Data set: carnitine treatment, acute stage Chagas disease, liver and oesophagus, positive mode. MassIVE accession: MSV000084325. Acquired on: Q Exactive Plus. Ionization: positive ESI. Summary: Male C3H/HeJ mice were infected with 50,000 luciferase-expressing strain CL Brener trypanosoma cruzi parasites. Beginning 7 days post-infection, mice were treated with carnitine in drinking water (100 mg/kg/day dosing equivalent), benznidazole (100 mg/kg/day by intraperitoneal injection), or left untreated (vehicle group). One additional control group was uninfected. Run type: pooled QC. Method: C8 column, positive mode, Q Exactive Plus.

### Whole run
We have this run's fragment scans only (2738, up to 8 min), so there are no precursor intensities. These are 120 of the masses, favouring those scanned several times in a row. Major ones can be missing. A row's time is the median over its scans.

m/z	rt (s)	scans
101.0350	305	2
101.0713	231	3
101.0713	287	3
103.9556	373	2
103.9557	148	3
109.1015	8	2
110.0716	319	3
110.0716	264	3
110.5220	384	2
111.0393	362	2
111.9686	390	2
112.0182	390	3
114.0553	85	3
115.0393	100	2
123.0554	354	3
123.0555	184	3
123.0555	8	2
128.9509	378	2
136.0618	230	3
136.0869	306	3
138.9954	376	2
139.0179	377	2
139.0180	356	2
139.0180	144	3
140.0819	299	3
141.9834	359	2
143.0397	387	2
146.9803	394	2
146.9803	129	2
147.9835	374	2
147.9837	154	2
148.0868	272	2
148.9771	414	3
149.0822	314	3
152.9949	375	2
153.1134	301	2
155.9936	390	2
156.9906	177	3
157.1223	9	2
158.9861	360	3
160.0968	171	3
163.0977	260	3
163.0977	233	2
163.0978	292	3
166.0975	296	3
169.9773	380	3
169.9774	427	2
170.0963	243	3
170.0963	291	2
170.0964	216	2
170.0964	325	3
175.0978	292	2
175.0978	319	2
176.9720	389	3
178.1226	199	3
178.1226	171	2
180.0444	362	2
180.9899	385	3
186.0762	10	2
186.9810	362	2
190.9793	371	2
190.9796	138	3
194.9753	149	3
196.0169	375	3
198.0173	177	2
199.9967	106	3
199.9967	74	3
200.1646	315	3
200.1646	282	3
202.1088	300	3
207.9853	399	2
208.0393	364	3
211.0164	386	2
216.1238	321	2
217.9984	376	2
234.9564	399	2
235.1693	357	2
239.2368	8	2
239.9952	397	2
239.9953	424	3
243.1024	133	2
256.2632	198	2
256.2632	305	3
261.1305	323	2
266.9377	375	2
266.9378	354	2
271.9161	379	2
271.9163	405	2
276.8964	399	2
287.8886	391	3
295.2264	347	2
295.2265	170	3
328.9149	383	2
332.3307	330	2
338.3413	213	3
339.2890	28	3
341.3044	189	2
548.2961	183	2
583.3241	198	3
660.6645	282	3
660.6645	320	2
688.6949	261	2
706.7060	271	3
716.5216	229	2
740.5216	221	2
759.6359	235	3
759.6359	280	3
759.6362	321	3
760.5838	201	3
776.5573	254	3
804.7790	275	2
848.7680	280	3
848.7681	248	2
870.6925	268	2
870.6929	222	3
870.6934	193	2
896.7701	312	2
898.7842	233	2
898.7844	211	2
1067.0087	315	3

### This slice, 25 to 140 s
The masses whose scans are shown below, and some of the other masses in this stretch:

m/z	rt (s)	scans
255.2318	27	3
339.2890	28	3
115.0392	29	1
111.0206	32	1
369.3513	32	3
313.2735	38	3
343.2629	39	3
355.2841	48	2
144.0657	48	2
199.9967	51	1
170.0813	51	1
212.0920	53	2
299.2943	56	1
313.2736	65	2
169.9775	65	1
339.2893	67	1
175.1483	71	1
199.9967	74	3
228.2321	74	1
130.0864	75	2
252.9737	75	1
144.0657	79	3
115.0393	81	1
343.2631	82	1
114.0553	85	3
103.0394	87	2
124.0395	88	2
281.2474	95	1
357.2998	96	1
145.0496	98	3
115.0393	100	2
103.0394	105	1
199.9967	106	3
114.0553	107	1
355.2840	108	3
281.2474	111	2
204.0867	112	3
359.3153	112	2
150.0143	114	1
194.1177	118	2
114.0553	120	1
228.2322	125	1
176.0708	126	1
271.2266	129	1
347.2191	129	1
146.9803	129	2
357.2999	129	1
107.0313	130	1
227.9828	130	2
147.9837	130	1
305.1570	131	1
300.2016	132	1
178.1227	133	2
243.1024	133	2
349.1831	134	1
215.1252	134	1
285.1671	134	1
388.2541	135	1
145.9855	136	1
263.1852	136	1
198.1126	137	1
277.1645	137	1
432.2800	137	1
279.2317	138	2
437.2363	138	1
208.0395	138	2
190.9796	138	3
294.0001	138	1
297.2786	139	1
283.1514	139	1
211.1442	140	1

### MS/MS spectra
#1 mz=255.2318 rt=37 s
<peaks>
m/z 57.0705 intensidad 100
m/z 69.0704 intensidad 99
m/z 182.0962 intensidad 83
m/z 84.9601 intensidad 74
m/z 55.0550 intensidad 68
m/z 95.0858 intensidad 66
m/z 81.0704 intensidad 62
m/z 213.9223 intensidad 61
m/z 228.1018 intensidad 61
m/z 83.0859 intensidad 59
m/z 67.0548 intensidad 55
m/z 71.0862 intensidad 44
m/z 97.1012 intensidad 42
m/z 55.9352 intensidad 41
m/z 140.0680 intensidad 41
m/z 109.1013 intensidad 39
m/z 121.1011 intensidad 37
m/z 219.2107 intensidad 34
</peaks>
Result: Ion formula C16H31O2+; adduct and structure open. (p = 1.00). Likely class: Fatty Acyls.
Peaks:
- 219.2107: C16H27+ (loss of 2 H2O)
- 121.1011: C9H13+
- 109.1013: C8H13+
- 97.1012: C7H13+
- 95.0858: C7H11+
- 83.0859: C6H11+
- 81.0704: C6H9+
- 71.0862: C5H11+
- 69.0704: C5H9+
- 67.0548: C5H7+
- 57.0705: C4H9+
- 55.0550: C4H7+

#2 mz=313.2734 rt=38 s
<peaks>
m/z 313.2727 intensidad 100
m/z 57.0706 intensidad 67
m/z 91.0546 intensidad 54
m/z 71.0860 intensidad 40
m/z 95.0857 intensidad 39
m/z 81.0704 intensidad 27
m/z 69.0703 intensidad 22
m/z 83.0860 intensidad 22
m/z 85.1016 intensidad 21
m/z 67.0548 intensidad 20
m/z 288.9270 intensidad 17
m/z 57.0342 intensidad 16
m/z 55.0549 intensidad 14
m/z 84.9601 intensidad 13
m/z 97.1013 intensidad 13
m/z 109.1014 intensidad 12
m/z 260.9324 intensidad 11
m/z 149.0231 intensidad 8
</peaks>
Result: Ion formula C19H37O3+; adduct and structure open. (p = 1.00).
Peaks:
- 313.2727: precursor
- 109.1014: C8H13+
- 97.1013: C7H13+
- 95.0857: C7H11+
- 91.0546: C7H7+
- 85.1016: C6H13+
- 83.0860: C6H11+
- 81.0704: C6H9+
- 71.0860: C5H11+
- 69.0703: C5H9+
- 67.0548: C5H7+
- 57.0706: C4H9+
- 57.0342: C3H5O+
- 55.0549: C4H7+

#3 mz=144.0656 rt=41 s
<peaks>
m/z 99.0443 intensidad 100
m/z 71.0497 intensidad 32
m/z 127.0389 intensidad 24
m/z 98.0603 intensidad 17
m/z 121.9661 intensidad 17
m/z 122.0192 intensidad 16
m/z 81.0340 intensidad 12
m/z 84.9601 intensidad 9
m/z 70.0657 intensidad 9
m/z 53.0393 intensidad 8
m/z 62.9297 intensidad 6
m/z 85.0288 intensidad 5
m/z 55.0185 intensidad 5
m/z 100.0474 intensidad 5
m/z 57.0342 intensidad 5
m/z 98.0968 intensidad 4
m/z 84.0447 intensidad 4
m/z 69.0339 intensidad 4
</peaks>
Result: Ion formula C6H10NO3+; adduct and structure open. (p = 1.00).
Chance of each structure for C6H6O3 [M+NH4]+:
- 3-hydroxy-5-methylfuran-2-carbaldehyde, Cc1cc(O)c(C=O)o1: 8%
- 2-methyl-5-methylenefuran-3,4-dione, C=C1OC(C)C(=O)C1=O: 7%
- not listed: 85%
Peaks:
- 127.0389: C6H7O3+ (loss of NH3)
- 99.0443: C5H7O2+ (loss of CH3NO)
- 85.0288: C4H5O2+ (loss of C2H5NO)
- 81.0340: C5H5O+ (loss of CH5NO2)
- 71.0497: C4H7O+ (loss of C2H3NO2)
- 69.0339: C4H5O+ (loss of C2H5NO2)
- 57.0342: C3H5O+ (loss of C3H5NO2)
- 55.0185: C3H3O+ (loss of C3H7NO2)
- 53.0393: C4H5+ (loss of C2H5NO3)

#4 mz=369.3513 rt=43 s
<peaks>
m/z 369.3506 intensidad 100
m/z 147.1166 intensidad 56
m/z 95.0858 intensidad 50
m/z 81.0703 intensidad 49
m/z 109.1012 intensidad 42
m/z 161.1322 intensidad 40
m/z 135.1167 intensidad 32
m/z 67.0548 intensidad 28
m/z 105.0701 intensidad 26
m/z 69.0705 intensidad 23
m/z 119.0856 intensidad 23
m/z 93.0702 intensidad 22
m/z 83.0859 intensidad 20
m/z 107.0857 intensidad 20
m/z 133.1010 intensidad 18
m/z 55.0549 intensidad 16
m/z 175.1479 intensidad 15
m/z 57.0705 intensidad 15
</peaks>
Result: Ion formula C27H45+; adduct and structure open. (p = 1.00).
Chance of each structure:
- Cholestan-3-One, CC(C)CCCC(C)C1CCC2C3CCC4CC(=O)CCC4(C)C3CCC12C as [M+H-H2O]+: 18%
- 5-beta-cholestan-3-beta,6-beta-diol, CC(C)CCCC(C)C1CCC2C3CC(O)C4CC(O)CCC4(C)C3CCC12C as [M+H-2H2O]+: 7%
- 5beta-cholestane-3alpha,7alpha-diol, CC(C)CCCC(C)C1CCC2C3C(O)CC4CC(O)CCC4(C)C3CCC12C as [M+H-2H2O]+: 6%
- 5alpha-Hydroxycholesterol, CC(C)CCCC(C)C1CCC2C3CCC4(O)CC(O)CCC4(C)C3CCC12C as [M+H-2H2O]+: 6%
- CC(C)CCCC(C)C1CCC2C3CCC4CC(O)CC(O)C4(C)C3CCC12C as [M+H-2H2O]+: 5%
- not listed: 58%
Peaks:
- 369.3506: precursor
- 175.1479: C13H19+
- 161.1322: C12H17+
- 147.1166: C11H15+
- 135.1167: C10H15+
- 133.1010: C10H13+
- 119.0856: C9H11+
- 109.1012: C8H13+
- 107.0857: C8H11+
- 105.0701: C8H9+
- 95.0858: C7H11+
- 93.0702: C7H9+
- 83.0859: C6H11+
- 81.0703: C6H9+
- 69.0705: C5H9+
- 67.0548: C5H7+
- 57.0705: C4H9+
- 55.0549: C4H7+

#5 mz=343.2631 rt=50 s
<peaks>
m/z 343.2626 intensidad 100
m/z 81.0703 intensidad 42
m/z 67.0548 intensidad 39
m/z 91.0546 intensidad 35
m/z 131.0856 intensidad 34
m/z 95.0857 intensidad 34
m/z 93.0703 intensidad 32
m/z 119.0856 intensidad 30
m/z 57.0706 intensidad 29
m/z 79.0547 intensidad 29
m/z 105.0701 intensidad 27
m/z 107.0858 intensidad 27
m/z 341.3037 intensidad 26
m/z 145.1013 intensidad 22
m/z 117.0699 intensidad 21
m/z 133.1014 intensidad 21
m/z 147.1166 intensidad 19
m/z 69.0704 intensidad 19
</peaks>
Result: Ion formula C23H35O2+; adduct and structure open. (p = 1.00). Likely class: Fatty Acyls.
Peaks:
- 343.2626: precursor
- 147.1166: C11H15+
- 145.1013: C11H13+
- 133.1014: C10H13+
- 131.0856: C10H11+
- 119.0856: C9H11+
- 117.0699: C9H9+
- 107.0858: C8H11+
- 105.0701: C8H9+
- 95.0857: C7H11+
- 93.0703: C7H9+
- 91.0546: C7H7+
- 81.0703: C6H9+
- 79.0547: C6H7+
- 69.0704: C5H9+
- 67.0548: C5H7+
- 57.0706: C4H9+

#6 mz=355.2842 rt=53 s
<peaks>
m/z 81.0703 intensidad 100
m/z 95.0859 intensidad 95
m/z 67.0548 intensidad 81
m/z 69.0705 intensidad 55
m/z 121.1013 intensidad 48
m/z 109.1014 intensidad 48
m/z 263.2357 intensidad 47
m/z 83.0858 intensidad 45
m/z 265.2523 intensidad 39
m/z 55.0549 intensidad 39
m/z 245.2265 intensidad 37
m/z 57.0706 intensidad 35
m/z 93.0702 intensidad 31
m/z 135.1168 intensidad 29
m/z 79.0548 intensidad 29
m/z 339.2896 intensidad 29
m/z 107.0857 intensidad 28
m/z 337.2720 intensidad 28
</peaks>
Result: Ion C21H39O4+, likely [M+H]+ of C21H38O4; structure open. (p = 0.94). Likely class: Fatty Acyls.
Peaks:
- 265.2523: C18H33O+ (loss of C3H6O3)
- 245.2265: C18H29+
- 135.1168: C10H15+
- 121.1013: C9H13+
- 109.1014: C8H13+
- 107.0857: C8H11+
- 95.0859: C7H11+
- 93.0702: C7H9+
- 83.0858: C6H11+
- 81.0703: C6H9+
- 79.0548: C6H7+
- 69.0705: C5H9+
- 67.0548: C5H7+
- 57.0706: C4H9+
- 55.0549: C4H7+

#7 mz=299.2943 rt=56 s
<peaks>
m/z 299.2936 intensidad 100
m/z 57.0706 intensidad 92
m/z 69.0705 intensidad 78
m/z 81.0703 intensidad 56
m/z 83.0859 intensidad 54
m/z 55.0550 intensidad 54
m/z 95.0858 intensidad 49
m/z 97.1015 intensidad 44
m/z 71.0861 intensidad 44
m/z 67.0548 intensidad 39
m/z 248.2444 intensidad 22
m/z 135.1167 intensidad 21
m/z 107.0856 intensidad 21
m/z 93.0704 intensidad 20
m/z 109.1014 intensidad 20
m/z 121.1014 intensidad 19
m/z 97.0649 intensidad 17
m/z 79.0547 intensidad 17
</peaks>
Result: Ion C19H39O2+, likely [M+H]+ of C19H38O2; structure open. (p = 0.98). Likely class: Fatty Acyls.
Peaks:
- 299.2936: precursor
- 135.1167: C10H15+
- 121.1014: C9H13+
- 109.1014: C8H13+
- 107.0856: C8H11+
- 97.1015: C7H13+
- 97.0649: C6H9O+
- 95.0858: C7H11+
- 93.0704: C7H9+
- 83.0859: C6H11+
- 81.0703: C6H9+
- 79.0547: C6H7+
- 71.0861: C5H11+
- 69.0705: C5H9+
- 67.0548: C5H7+
- 57.0706: C4H9+
- 55.0550: C4H7+

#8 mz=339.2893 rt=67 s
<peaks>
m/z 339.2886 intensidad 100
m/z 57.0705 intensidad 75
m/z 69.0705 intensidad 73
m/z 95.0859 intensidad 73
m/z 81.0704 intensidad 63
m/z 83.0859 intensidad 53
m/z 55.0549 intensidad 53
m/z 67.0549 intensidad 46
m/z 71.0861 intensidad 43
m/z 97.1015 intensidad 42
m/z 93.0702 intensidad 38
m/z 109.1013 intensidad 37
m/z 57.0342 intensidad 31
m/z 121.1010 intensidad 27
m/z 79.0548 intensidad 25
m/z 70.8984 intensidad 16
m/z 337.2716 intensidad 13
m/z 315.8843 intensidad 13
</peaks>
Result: Ion formula C21H39O3+; adduct and structure open. (p = 1.00). Likely class: Glycerolipids.
Peaks:
- 339.2886: precursor
- 121.1010: C9H13+
- 109.1013: C8H13+
- 97.1015: C7H13+
- 95.0859: C7H11+
- 93.0702: C7H9+
- 83.0859: C6H11+
- 81.0704: C6H9+
- 79.0548: C6H7+
- 71.0861: C5H11+
- 69.0705: C5H9+
- 67.0549: C5H7+
- 57.0705: C4H9+
- 57.0342: C3H5O+
- 55.0549: C4H7+

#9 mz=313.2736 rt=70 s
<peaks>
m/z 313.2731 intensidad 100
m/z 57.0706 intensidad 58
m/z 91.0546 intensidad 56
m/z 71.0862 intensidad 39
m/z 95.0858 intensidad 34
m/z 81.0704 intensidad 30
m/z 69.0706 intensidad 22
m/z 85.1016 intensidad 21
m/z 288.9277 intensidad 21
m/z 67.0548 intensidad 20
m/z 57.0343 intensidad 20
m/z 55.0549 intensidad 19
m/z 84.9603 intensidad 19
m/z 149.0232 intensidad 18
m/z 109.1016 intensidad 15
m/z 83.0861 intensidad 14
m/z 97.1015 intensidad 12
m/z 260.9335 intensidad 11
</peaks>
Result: Ion formula C19H37O3+; adduct and structure open. (p = 1.00).
Peaks:
- 313.2731: precursor
- 109.1016: C8H13+
- 97.1015: C7H13+
- 95.0858: C7H11+
- 91.0546: C7H7+
- 85.1016: C6H13+
- 83.0861: C6H11+
- 81.0704: C6H9+
- 71.0862: C5H11+
- 69.0706: C5H9+
- 67.0548: C5H7+
- 57.0706: C4H9+
- 57.0343: C3H5O+
- 55.0549: C4H7+

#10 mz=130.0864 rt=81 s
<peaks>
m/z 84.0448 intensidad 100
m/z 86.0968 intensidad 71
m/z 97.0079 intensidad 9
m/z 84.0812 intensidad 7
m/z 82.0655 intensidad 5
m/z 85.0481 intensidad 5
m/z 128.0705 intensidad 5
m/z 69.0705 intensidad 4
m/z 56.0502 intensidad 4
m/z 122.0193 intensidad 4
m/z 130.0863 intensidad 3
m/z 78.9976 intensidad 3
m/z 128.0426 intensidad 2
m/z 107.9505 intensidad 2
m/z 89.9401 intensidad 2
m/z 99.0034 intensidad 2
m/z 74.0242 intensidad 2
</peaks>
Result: Ion formula C6H12NO2+; adduct and structure open. (p = 0.99).
Peaks:
- 130.0863: precursor
- 86.0968: C5H12N+ (loss of CO2)
- 84.0812: C5H10N+ (loss of CH2O2)
- 84.0448: C4H6NO+ (loss of C2H6O)
- 82.0655: C5H8N+ (loss of CH4O2)
- 69.0705: C5H9+ (loss of CH3NO2)

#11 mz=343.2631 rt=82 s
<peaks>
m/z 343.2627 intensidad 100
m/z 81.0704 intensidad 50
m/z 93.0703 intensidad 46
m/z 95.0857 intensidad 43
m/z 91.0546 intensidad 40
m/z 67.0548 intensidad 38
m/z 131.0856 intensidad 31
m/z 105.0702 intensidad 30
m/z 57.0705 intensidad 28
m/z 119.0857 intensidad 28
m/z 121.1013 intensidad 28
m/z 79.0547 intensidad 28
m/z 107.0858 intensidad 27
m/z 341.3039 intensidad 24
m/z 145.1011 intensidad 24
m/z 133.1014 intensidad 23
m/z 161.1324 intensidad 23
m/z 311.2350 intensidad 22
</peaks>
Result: Ion formula C23H35O2+; adduct and structure open. (p = 1.00).
Peaks:
- 343.2627: precursor
- 161.1324: C12H17+
- 145.1011: C11H13+
- 133.1014: C10H13+
- 131.0856: C10H11+
- 121.1013: C9H13+
- 119.0857: C9H11+
- 107.0858: C8H11+
- 105.0702: C8H9+
- 95.0857: C7H11+
- 93.0703: C7H9+
- 91.0546: C7H7+
- 81.0704: C6H9+
- 79.0547: C6H7+
- 67.0548: C5H7+
- 57.0705: C4H9+

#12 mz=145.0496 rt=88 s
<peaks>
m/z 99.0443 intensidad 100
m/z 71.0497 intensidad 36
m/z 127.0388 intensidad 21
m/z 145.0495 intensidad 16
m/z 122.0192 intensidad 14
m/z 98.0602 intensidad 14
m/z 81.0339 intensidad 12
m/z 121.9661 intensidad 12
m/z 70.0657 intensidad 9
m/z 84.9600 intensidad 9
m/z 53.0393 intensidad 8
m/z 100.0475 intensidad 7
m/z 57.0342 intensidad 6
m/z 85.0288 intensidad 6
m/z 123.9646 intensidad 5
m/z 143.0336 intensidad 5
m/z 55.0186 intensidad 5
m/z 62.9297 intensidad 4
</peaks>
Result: Ion formula C6H9O4+; adduct and structure open. (p = 1.00).
Peaks:
- 145.0495: precursor
- 127.0388: C6H7O3+ (loss of H2O)
- 99.0443: C5H7O2+ (loss of CH2O2)
- 85.0288: C4H5O2+ (loss of C2H4O2)
- 81.0339: C5H5O+ (loss of CH2O2 + H2O)
- 71.0497: C4H7O+ (loss of C2H2O3)
- 57.0342: C3H5O+ (loss of C3H4O3)
- 55.0186: C3H3O+ (loss of C3H6O3)
- 53.0393: C4H5+ (loss of C2H4O4)

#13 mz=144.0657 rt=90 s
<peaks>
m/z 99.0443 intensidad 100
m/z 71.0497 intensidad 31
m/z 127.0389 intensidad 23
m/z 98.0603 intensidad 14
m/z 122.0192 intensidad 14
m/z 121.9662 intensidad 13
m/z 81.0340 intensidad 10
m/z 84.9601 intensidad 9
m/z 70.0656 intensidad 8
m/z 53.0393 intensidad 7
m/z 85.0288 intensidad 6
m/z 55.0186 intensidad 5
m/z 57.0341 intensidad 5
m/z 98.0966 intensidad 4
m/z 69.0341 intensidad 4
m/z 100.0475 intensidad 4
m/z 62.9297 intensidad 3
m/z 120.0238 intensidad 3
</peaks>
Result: Ion formula C6H10NO3+; adduct and structure open. (p = 1.00).
Chance of each structure for C6H6O3 [M+NH4]+:
- 3-hydroxy-5-methylfuran-2-carbaldehyde, Cc1cc(O)c(C=O)o1: 8%
- 2-methyl-5-methylenefuran-3,4-dione, C=C1OC(C)C(=O)C1=O: 7%
- not listed: 85%
Peaks:
- 127.0389: C6H7O3+ (loss of NH3)
- 99.0443: C5H7O2+ (loss of CH3NO)
- 85.0288: C4H5O2+ (loss of C2H5NO)
- 81.0340: C5H5O+ (loss of CH5NO2)
- 71.0497: C4H7O+ (loss of C2H3NO2)
- 69.0341: C4H5O+ (loss of C2H5NO2)
- 57.0341: C3H5O+ (loss of C3H5NO2)
- 55.0186: C3H3O+ (loss of C3H7NO2)
- 53.0393: C4H5+ (loss of C2H5NO3)

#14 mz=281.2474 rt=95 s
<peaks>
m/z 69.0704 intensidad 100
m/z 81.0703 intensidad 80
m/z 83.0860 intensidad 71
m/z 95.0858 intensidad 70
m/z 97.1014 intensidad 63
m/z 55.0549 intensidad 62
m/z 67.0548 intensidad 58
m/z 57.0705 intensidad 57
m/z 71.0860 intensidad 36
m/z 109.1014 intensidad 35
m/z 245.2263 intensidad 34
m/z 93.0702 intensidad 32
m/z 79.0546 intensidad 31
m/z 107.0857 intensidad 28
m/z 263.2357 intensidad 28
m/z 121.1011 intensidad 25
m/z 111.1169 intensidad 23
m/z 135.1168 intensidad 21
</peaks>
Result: Ion formula C18H33O2+; adduct and structure open. (p = 1.00). Likely class: Fatty Acyls.
Peaks:
- 245.2263: C18H29+ (loss of 2 H2O)
- 135.1168: C10H15+
- 121.1011: C9H13+
- 111.1169: C8H15+
- 109.1014: C8H13+
- 107.0857: C8H11+
- 97.1014: C7H13+
- 95.0858: C7H11+
- 93.0702: C7H9+
- 83.0860: C6H11+
- 81.0703: C6H9+
- 79.0546: C6H7+
- 71.0860: C5H11+
- 69.0704: C5H9+
- 67.0548: C5H7+
- 57.0705: C4H9+
- 55.0549: C4H7+

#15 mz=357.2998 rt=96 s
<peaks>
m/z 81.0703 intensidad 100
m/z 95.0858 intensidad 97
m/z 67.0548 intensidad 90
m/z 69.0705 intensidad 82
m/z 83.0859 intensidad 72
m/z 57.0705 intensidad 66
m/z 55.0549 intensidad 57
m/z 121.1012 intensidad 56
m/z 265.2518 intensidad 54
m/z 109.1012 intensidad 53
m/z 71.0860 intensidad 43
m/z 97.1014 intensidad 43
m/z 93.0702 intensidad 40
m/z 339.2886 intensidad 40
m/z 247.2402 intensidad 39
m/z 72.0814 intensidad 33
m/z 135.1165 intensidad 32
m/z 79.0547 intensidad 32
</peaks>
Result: [M+H]+ of MG 18:1, C21H40O4. (p = 0.95).
Peaks:
- 135.1165: C10H15+
- 121.1012: C9H13+
- 109.1012: C8H13+
- 97.1014: C7H13+
- 95.0858: C7H11+
- 93.0702: C7H9+
- 83.0859: C6H11+
- 81.0703: C6H9+
- 79.0547: C6H7+
- 71.0860: C5H11+
- 69.0705: C5H9+
- 67.0548: C5H7+
- 57.0705: C4H9+
- 55.0549: C4H7+

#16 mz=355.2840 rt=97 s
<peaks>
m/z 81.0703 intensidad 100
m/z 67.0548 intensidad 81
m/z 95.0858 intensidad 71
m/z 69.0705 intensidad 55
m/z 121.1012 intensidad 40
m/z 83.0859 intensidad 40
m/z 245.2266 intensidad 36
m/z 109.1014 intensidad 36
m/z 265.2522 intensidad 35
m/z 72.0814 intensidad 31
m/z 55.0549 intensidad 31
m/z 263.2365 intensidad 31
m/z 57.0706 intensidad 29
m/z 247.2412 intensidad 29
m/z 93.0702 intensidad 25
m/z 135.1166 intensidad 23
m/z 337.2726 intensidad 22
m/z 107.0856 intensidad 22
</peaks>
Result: Ion C21H39O4+, likely [M+H]+ of C21H38O4; structure open. (p = 0.94). Likely class: Fatty Acyls.
Peaks:
- 245.2266: C18H29+
- 135.1166: C10H15+
- 121.1012: C9H13+
- 109.1014: C8H13+
- 107.0856: C8H11+
- 95.0858: C7H11+
- 93.0702: C7H9+
- 83.0859: C6H11+
- 81.0703: C6H9+
- 69.0705: C5H9+
- 67.0548: C5H7+
- 57.0706: C4H9+
- 55.0549: C4H7+

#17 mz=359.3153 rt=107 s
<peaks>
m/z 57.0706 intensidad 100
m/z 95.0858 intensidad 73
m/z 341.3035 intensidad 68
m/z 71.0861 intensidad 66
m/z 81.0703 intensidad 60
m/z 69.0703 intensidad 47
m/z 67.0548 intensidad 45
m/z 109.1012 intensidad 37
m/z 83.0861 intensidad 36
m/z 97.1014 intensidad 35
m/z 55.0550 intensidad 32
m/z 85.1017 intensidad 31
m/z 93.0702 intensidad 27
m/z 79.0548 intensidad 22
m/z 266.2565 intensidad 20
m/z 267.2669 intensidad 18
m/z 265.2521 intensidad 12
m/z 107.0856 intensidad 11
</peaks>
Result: Ion C21H43O4+, likely [M+H]+ of C21H42O4; structure open. (p = 0.96). Likely class: Glycerolipids.
Peaks:
- 109.1012: C8H13+
- 107.0856: C8H11+
- 97.1014: C7H13+
- 95.0858: C7H11+
- 93.0702: C7H9+
- 85.1017: C6H13+
- 83.0861: C6H11+
- 81.0703: C6H9+
- 79.0548: C6H7+
- 71.0861: C5H11+
- 69.0703: C5H9+
- 67.0548: C5H7+
- 57.0706: C4H9+
- 55.0550: C4H7+

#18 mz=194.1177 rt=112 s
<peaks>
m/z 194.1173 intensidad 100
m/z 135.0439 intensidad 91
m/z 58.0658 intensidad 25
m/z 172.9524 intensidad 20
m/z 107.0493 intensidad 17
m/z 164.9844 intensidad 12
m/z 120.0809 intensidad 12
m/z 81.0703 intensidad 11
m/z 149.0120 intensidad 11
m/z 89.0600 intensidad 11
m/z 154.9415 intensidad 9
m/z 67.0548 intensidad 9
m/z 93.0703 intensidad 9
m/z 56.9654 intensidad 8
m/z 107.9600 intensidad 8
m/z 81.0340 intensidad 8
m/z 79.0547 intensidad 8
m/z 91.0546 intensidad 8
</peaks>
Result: Ion formula C11H16NO2+; adduct and structure open. (p = 0.97).
Peaks:
- 194.1173: precursor
- 135.0439: C8H7O2+ (loss of C3H9N)
- 120.0809: C8H10N+ (loss of C3H6O2)
- 107.0493: C7H7O+ (loss of C4H9NO)
- 93.0703: C7H9+
- 91.0546: C7H7+
- 81.0703: C6H9+
- 81.0340: C5H5O+
- 79.0547: C6H7+
- 67.0548: C5H7+
- 58.0658: C3H8N+

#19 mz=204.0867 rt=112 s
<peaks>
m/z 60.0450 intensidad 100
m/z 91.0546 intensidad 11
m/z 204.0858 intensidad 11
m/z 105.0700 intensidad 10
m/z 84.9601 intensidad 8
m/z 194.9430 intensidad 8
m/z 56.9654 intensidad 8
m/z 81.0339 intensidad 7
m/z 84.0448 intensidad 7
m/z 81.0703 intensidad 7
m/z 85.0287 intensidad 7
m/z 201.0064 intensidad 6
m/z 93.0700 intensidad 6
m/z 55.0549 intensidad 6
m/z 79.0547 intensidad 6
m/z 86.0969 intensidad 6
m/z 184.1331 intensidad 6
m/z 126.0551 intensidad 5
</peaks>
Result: Ion formula C8H14NO5+; adduct and structure open. Another ion of the same compound would help confirm this. (p = 0.91).
Peaks:
- 204.0858: precursor
- 126.0551: C6H8NO2+ (loss of C2H6O3)
- 93.0700: C7H9+
- 91.0546: C7H7+
- 86.0969: C5H12N+
- 85.0287: C4H5O2+
- 84.0448: C4H6NO+
- 81.0703: C6H9+
- 81.0339: C5H5O+
- 79.0547: C6H7+
- 60.0450: C2H6NO+
- 55.0549: C4H7+

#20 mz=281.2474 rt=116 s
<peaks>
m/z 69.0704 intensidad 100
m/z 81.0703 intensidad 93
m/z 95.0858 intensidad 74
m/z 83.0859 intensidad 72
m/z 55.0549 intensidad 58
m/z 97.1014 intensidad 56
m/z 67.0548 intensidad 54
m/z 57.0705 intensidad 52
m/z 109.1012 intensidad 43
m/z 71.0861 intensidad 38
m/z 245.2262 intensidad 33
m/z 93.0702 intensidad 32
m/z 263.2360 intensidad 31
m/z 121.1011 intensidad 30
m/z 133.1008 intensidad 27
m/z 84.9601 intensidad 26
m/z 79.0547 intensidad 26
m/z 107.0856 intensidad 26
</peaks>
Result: Ion formula C18H33O2+; adduct and structure open. (p = 1.00). Likely class: Fatty Acyls.
Peaks:
- 245.2262: C18H29+ (loss of 2 H2O)
- 133.1008: C10H13+
- 121.1011: C9H13+
- 109.1012: C8H13+
- 107.0856: C8H11+
- 97.1014: C7H13+
- 95.0858: C7H11+
- 93.0702: C7H9+
- 83.0859: C6H11+
- 81.0703: C6H9+
- 79.0547: C6H7+
- 71.0861: C5H11+
- 69.0704: C5H9+
- 67.0548: C5H7+
- 57.0705: C4H9+
- 55.0549: C4H7+

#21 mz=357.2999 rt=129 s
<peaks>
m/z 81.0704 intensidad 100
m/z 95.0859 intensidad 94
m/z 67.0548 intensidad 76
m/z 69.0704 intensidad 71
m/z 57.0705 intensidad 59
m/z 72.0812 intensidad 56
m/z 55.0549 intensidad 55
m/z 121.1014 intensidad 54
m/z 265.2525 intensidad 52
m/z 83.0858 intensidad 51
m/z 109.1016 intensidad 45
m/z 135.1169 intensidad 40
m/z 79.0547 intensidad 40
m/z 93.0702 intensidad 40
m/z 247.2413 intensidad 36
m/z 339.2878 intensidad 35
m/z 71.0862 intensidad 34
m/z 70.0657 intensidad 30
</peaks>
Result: C21H40O4, seen as [M+H]+: MG 18:1. Double-bond position and branching are not determined. Class: monoacylglycerol.
Peaks:
- 265.2525: C18H33O+ (loss of C3H8O3)
- 135.1169: C10H15+
- 121.1014: C9H13+
- 109.1016: C8H13+
- 95.0859: C7H11+
- 93.0702: C7H9+
- 83.0858: C6H11+
- 81.0704: C6H9+
- 79.0547: C6H7+
- 71.0862: C5H11+
- 69.0704: C5H9+
- 67.0548: C5H7+
- 57.0705: C4H9+
- 55.0549: C4H7+

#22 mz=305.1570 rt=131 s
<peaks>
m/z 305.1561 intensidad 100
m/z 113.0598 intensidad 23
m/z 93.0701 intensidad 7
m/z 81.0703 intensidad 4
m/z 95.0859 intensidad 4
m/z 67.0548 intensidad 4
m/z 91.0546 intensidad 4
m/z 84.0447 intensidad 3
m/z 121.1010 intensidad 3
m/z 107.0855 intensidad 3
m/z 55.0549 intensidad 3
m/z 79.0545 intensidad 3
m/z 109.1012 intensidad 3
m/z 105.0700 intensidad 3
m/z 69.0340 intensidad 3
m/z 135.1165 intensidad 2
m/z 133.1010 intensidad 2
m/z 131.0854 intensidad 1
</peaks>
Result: Likely Hexaethylene glycol, OCCOCCOCCOCCOCCOCCO (C12H26O7, [M+Na]+). Another ion of the same compound would help confirm this. (p = 0.85).
Peaks:
- 305.1561: precursor
- 135.1165: C10H15+
- 133.1010: C10H13+
- 131.0854: C10H11+
- 121.1010: C9H13+
- 113.0598: C6H9O2+
- 109.1012: C8H13+
- 107.0855: C8H11+
- 105.0700: C8H9+
- 95.0859: C7H11+
- 93.0701: C7H9+
- 91.0546: C7H7+
- 81.0703: C6H9+
- 79.0545: C6H7+
- 69.0340: C4H5O+
- 67.0548: C5H7+
- 55.0549: C4H7+

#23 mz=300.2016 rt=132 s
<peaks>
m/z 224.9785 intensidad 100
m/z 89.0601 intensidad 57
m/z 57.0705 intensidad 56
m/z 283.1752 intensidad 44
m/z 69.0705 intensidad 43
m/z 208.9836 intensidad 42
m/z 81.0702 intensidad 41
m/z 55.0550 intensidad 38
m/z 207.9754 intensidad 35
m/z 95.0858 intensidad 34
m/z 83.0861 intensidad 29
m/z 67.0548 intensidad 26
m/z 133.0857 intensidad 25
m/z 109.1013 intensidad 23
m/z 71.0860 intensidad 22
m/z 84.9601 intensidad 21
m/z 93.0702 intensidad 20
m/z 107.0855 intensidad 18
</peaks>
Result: Elutes with scan 22, and the two masses fit one molecule, C12H26O7, as [M+Na]+ there and [M+NH4]+ here. So this ion is probably C12H30NO7+.
Chance of each structure for C12H26O7 [M+NH4]+:
- Hexaethylene glycol, OCCOCCOCCOCCOCCOCCO: 13%
- not listed: 87%
Peaks:
- 283.1752: C12H27O7+ (loss of NH3)
- 133.0857: C6H13O3+
- 109.1013: C8H13+
- 107.0855: C8H11+
- 95.0858: C7H11+
- 93.0702: C7H9+
- 89.0601: C4H9O2+
- 83.0861: C6H11+
- 81.0702: C6H9+
- 71.0860: C5H11+
- 69.0705: C5H9+
- 67.0548: C5H7+
- 57.0705: C4H9+
- 55.0550: C4H7+

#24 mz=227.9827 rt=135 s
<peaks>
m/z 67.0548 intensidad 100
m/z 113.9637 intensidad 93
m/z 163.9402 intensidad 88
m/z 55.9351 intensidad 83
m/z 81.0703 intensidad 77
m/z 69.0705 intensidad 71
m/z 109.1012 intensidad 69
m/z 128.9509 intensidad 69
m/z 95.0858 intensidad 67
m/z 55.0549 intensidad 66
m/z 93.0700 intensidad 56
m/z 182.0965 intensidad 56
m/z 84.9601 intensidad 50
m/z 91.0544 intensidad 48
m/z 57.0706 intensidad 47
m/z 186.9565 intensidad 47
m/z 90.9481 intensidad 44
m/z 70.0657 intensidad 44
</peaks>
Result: Likely iron adduct ion: FeC6H8N2O4+. This scan alone may not settle the call. (p = 0.75)

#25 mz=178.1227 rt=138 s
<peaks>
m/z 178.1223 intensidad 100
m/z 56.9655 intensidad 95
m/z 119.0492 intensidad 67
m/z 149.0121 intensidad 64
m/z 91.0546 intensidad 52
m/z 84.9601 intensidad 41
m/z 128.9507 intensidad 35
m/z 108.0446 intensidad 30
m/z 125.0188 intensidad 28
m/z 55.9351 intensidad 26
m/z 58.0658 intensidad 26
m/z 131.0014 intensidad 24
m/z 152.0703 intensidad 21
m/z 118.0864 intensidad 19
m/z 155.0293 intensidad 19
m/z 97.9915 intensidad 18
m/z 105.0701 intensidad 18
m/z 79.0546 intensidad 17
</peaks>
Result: Best ion formula, uncertain: C11H16NO+. Much of the strong signal is not assigned to this ion.

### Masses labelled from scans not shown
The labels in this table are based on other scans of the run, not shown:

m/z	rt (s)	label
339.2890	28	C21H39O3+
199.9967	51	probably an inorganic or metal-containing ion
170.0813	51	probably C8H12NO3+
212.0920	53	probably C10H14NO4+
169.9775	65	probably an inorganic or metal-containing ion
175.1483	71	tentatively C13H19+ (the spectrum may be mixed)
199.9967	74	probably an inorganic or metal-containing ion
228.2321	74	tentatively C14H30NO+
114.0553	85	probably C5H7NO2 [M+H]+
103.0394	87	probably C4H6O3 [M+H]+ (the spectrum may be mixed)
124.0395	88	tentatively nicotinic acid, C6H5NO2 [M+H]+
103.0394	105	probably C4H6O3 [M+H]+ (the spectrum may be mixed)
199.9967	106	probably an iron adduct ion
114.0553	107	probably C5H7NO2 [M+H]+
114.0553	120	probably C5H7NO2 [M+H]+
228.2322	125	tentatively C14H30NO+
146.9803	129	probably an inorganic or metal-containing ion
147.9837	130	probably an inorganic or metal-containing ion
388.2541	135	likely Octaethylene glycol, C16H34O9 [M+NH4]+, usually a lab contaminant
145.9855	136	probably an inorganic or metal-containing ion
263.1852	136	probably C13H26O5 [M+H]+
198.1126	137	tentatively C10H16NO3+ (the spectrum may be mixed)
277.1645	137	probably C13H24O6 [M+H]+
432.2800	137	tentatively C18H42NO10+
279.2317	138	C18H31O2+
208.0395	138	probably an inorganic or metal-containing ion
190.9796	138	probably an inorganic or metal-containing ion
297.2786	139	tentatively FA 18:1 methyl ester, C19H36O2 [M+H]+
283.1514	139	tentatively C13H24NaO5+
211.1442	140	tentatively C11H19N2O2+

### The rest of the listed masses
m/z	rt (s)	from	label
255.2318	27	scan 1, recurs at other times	C16H31O2+ (perhaps background, or a peak's tail)
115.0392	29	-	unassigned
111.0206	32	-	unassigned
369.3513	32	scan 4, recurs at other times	C27H45+ (perhaps background, or a peak's tail)
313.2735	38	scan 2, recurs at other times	C19H37O3+ (perhaps background, or a peak's tail)
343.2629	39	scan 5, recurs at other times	C23H35O2+ (perhaps background, or a peak's tail)
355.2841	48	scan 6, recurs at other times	probably C21H38O4 [M+H]+ (perhaps background, or a peak's tail)
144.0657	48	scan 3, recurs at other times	C6H10NO3+ (perhaps background, or a peak's tail)
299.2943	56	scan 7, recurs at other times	probably C19H38O2 [M+H]+ (perhaps background, or a peak's tail)
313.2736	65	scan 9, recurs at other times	C19H37O3+ (perhaps background, or a peak's tail)
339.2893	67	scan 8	C21H39O3+
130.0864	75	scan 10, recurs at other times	C6H12NO2+ (perhaps background, or a peak's tail)
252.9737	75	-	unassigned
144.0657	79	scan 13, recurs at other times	C6H10NO3+ (perhaps background, or a peak's tail)
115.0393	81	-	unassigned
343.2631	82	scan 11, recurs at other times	C23H35O2+ (perhaps background, or a peak's tail)
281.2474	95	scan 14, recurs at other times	C18H33O2+ (perhaps background, or a peak's tail)
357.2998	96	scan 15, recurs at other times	MG 18:1, C21H40O4 [M+H]+ (perhaps background, or a peak's tail)
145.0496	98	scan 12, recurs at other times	C6H9O4+ (perhaps background, or a peak's tail)
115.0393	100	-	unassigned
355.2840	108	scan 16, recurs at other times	probably C21H38O4 [M+H]+ (perhaps background, or a peak's tail)
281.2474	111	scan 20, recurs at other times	C18H33O2+ (perhaps background, or a peak's tail)
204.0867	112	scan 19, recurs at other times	probably C8H14NO5+ (perhaps background, or a peak's tail)
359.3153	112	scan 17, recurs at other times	probably C21H42O4 [M+H]+ (perhaps background, or a peak's tail)
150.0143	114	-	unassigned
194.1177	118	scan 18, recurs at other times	C11H16NO2+ (perhaps background, or a peak's tail)
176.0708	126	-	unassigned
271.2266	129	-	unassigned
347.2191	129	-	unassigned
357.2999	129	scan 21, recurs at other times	putatively MG 18:1, C21H40O4 [M+H]+ (perhaps background, or a peak's tail)
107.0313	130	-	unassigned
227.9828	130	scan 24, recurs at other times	probably an iron adduct ion (perhaps background, or a peak's tail)
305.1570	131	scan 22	likely Hexaethylene glycol, C12H26O7 [M+Na]+, usually a lab contaminant
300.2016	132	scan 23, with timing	probably [M+NH4]+ of the molecule that gives 305.1570 (likely Hexaethylene glycol), usually a lab contaminant
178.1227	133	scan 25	tentatively C11H16NO+ (the spectrum may be mixed)
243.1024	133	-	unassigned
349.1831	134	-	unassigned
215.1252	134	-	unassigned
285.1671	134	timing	probably [M+Na]+ of the molecule that gives 263.1852 (C13H26O5)
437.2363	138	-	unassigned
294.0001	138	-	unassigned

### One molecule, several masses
- At 131 s, 2 masses probably come from one molecule, likely Hexaethylene glycol (C12H26O7), usually a lab contaminant: 305.1570 [M+Na]+ and 300.2016 [M+NH4]+.
- At 136 s, 2 masses probably come from one molecule, C13H26O5: 263.1852 [M+H]+ and 285.1671 [M+Na]+.